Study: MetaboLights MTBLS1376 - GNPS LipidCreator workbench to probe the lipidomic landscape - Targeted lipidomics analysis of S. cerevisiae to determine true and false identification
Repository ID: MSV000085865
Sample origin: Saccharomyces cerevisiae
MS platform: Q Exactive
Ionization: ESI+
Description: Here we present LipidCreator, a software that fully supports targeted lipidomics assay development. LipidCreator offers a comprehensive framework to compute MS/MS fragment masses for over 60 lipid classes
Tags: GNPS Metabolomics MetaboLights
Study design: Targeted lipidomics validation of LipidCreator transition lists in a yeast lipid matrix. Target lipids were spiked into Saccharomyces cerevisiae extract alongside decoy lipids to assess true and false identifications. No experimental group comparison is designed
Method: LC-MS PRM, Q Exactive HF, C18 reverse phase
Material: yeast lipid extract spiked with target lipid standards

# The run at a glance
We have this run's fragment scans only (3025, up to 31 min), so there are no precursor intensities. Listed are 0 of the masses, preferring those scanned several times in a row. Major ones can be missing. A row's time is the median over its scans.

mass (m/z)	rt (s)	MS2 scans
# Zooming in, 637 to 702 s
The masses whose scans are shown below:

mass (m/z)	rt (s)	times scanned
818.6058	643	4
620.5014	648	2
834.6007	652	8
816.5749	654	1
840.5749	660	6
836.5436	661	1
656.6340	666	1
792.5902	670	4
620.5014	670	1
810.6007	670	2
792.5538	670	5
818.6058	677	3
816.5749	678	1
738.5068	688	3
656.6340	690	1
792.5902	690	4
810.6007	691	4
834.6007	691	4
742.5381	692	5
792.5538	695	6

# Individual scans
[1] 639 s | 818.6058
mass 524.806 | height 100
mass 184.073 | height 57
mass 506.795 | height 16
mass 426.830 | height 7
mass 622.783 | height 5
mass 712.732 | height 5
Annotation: Level 3: PC O-40:7 | C48H84NO7P | [M+H]+. Sum composition; the individual chains are not resolved.

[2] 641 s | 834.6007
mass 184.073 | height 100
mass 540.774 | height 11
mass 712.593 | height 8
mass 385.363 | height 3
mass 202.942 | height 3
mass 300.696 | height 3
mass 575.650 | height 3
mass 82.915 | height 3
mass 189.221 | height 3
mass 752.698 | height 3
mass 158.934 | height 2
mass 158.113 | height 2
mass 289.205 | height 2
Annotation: PC 40:6, C48H84NO8P, [M+H]+; phosphatidylcholine by its class-specific fragments.

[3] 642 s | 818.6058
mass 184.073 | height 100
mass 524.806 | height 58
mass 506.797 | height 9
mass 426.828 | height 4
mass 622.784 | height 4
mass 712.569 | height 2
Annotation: Level 3: PC O-40:7 | C48H84NO7P | [M+H]+.

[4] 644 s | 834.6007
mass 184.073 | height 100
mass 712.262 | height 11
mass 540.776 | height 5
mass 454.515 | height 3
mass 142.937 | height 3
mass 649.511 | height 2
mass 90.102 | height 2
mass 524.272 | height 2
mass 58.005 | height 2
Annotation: Lipid: PC 40:6 (C48H84NO8P, [M+H]+).

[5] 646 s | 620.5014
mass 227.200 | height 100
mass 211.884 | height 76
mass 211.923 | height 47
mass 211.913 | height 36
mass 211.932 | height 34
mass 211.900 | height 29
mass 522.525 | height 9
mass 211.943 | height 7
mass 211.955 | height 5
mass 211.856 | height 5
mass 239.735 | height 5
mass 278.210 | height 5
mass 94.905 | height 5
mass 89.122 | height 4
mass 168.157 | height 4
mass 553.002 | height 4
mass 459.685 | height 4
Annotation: Tentative composition C34H71NO6P+. Some main peaks are unassigned, so the spectrum may be mixed.

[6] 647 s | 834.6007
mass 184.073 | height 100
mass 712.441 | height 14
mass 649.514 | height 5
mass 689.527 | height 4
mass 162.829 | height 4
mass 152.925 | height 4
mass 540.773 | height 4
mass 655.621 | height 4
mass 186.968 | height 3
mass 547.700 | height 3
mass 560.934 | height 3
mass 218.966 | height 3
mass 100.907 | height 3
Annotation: Level 3: PC 40:6 | C48H84NO8P | [M+H]+.
Annotated peaks: 689.527 = C42H74O5P+

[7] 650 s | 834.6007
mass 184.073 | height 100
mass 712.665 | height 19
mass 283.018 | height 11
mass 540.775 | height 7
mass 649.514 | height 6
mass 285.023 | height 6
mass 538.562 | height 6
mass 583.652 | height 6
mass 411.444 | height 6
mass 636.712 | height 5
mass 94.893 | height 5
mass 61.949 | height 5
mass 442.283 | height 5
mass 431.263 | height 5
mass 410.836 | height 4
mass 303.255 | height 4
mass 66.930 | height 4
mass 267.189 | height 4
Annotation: Level 3: PC 40:6 | C48H84NO8P | [M+H]+.

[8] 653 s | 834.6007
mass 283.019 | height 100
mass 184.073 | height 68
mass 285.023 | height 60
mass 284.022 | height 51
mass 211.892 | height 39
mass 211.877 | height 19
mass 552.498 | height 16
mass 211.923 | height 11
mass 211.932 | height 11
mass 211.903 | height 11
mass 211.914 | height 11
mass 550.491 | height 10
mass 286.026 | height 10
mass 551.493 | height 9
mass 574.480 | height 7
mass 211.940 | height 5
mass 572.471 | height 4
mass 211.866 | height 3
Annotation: [M+H]+ of PC 40:6, C48H84NO8P (rule-based lipid annotation). Only the total of carbons and double bonds is known.
Annotated peaks: 552.498 = C34H66NO4+

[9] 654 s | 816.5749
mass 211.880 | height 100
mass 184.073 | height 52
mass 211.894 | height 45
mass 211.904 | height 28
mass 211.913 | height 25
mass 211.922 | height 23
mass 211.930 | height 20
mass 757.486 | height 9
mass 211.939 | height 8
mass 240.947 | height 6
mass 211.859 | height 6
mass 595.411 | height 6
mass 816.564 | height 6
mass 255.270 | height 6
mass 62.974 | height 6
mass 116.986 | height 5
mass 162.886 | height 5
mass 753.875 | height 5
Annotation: Tentative composition C44H83NO10P+. This scan alone may not settle the call. Some main peaks are unassigned, so the spectrum may be mixed.

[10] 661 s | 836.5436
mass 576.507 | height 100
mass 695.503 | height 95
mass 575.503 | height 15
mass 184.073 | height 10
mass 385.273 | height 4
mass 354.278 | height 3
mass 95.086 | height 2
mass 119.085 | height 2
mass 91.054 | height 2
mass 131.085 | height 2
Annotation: The ion is C46H79NO10P+. Class: Glycerophospholipids.
Annotated peaks: 575.503 = C37H67O4+ | 695.503 = C40H72O7P+

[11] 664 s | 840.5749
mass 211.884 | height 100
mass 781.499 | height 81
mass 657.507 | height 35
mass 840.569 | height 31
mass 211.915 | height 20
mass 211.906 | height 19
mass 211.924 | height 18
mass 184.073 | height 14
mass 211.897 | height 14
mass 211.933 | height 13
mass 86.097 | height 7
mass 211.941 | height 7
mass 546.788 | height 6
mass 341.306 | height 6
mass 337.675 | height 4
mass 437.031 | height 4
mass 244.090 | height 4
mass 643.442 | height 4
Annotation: Tentative composition C46H83NO10P+. The call may need more than this one scan. Some main peaks are unassigned, so the spectrum may be mixed.

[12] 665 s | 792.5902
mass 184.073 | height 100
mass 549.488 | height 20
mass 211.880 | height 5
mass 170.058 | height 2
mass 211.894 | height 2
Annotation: ether phosphatidylcholine; PC O-38:6; C46H82NO7P; [M+H]+.
Annotated peaks: 549.488 = C35H65O4+

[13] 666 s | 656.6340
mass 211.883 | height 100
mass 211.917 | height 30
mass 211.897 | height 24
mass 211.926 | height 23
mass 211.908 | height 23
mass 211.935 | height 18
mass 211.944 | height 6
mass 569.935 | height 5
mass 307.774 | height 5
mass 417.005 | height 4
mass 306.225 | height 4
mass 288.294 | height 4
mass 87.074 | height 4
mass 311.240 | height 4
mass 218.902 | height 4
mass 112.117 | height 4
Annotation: Reads as inorganic or metal-containing ion.

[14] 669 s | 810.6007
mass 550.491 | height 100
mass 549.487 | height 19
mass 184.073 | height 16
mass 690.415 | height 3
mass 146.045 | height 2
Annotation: The ion is C46H85NO8P+.

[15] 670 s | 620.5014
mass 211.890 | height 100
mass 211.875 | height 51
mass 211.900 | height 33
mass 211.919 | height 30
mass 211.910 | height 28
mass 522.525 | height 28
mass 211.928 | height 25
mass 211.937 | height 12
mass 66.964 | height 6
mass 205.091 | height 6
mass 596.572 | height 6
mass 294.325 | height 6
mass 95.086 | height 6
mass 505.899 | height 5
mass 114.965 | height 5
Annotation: The ion is C34H71NO6P+. Some main peaks are unassigned, so the spectrum may be mixed.

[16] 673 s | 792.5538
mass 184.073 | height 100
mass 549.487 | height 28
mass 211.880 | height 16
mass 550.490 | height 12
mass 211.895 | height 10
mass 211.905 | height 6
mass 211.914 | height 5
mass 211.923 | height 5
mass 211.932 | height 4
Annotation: Tentative composition C45H79NO8P+.
Annotated peaks: 549.487 = C35H65O4+

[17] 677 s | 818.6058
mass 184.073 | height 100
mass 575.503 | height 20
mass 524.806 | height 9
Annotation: ether phosphatidylcholine; PC O-40:7; C48H84NO7P; [M+H]+.
Annotated peaks: 575.503 = C37H67O4+

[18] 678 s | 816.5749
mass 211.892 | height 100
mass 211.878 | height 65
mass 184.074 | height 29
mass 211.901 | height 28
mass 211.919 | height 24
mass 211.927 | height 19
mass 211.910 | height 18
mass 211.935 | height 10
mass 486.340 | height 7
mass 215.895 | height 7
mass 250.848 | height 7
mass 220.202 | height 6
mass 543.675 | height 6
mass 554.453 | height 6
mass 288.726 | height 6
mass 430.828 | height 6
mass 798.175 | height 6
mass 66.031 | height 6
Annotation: Tentative composition C44H83NO10P+. The call may need more than this one scan. Some main peaks are unassigned, so the spectrum may be mixed.

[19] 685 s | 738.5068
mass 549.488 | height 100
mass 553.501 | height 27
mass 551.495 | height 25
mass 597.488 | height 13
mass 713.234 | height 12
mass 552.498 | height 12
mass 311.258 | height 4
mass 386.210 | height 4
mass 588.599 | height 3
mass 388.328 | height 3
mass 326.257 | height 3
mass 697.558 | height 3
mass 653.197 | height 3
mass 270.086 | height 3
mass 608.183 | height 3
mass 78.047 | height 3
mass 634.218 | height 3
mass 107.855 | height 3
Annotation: Tentatively the lipid PE 36:5 (C41H72NO8P, [M+H]+).
Annotated peaks: 311.258 = C19H35O3+ | 549.488 = C35H65O4+ | 597.488 = C39H65O4+

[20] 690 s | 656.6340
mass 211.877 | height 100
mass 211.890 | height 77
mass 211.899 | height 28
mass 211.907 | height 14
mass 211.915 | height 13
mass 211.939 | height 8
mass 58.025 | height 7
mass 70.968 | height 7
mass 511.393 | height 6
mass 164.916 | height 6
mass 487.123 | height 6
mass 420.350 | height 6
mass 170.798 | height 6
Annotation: Reads as inorganic or metal-containing ion.

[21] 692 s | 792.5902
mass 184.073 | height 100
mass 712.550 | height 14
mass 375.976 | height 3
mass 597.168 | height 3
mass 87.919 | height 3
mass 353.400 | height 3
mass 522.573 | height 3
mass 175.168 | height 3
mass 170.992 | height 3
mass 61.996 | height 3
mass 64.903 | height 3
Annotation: Lipid: PC O-38:6 (C46H82NO7P, [M+H]+).

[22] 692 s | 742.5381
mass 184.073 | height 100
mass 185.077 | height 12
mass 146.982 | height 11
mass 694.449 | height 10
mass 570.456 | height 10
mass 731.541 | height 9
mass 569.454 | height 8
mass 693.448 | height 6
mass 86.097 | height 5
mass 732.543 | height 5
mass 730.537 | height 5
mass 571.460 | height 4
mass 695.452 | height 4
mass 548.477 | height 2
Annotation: Tentative composition C41H77NO8P+.
Annotated peaks: 86.097 = C5H12N+ | 569.454 = C30H66O7P+

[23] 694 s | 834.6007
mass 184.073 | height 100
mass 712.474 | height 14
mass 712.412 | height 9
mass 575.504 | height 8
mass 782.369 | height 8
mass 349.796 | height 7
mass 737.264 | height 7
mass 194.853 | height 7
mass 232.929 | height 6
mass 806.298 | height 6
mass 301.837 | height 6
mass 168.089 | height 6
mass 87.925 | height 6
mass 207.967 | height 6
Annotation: [M+H]+ of PC 40:6, C48H84NO8P (rule-based lipid annotation).
Annotated peaks: 575.504 = C37H67O4+

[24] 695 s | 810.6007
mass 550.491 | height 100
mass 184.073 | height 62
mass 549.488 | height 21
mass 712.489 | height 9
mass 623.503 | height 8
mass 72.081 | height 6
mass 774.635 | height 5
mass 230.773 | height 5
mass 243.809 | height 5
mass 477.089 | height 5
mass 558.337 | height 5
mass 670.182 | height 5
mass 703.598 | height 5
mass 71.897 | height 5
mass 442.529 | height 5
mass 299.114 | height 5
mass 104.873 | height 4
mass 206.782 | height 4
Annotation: phosphatidylcholine; PC 38:4; C46H84NO8P; [M+H]+. Only the total of carbons and double bonds is known.
Annotated peaks: 72.081 = C4H10N+ | 549.488 = C35H65O4+ | 623.503 = C34H72O7P+

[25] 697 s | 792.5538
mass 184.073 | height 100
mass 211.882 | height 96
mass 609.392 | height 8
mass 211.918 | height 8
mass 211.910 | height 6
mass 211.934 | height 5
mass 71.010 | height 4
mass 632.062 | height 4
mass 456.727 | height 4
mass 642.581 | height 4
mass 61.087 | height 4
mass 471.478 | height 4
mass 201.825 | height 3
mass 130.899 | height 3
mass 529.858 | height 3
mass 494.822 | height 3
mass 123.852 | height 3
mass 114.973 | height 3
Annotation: The ion is C45H79NO8P+. Class: Glycerophospholipids.
Annotated peaks: 609.392 = C34H58O7P+

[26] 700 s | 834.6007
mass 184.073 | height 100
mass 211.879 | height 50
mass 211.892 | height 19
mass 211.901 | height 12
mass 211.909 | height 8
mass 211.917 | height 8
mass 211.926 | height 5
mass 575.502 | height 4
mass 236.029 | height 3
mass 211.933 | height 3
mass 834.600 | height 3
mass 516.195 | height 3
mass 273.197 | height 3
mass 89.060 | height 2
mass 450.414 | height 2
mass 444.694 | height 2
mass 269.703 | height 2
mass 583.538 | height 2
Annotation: [M+H]+ of PC 40:6, C48H84NO8P (rule-based lipid annotation).

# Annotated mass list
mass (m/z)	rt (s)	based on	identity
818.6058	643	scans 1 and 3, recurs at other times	PC O-40:7, C48H84NO7P [M+H]+ (perhaps background, or a peak's tail)
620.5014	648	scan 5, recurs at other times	tentatively C34H71NO6P+ (the spectrum may be mixed) (perhaps background, or a peak's tail)
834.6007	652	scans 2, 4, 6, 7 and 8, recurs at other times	PC 40:6, C48H84NO8P [M+H]+ (perhaps background, or a peak's tail)
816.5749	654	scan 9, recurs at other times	tentatively C44H83NO10P+ (the spectrum may be mixed) (perhaps background, or a peak's tail)
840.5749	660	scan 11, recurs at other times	tentatively C46H83NO10P+ (the spectrum may be mixed) (perhaps background, or a peak's tail)
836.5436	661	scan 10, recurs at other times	C46H79NO10P+ (perhaps background, or a peak's tail)
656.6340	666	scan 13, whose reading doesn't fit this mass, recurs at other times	unlabelled (perhaps background, or a peak's tail)
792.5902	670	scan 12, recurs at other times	PC O-38:6, C46H82NO7P [M+H]+ (perhaps background, or a peak's tail)
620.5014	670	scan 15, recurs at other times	probably C34H71NO6P+ (the spectrum may be mixed) (perhaps background, or a peak's tail)
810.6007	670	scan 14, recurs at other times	probably C46H85NO8P+ (perhaps background, or a peak's tail)
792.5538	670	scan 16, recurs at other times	tentatively C45H79NO8P+ (perhaps background, or a peak's tail)
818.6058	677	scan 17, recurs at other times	PC O-40:7, C48H84NO7P [M+H]+ (perhaps background, or a peak's tail)
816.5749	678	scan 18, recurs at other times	tentatively C44H83NO10P+ (the spectrum may be mixed) (perhaps background, or a peak's tail)
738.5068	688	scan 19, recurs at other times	tentatively PE 36:5, C41H72NO8P [M+H]+ (perhaps background, or a peak's tail)
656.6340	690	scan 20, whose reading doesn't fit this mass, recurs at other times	unlabelled (perhaps background, or a peak's tail)
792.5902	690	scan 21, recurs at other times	PC O-38:6, C46H82NO7P [M+H]+ (perhaps background, or a peak's tail)
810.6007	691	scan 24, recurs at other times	PC 38:4, C46H84NO8P [M+H]+ (perhaps background, or a peak's tail)
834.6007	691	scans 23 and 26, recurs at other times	PC 40:6, C48H84NO8P [M+H]+ (perhaps background, or a peak's tail)
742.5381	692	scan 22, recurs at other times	tentatively C41H77NO8P+ (perhaps background, or a peak's tail)
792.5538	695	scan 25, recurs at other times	C45H79NO8P+ (perhaps background, or a peak's tail)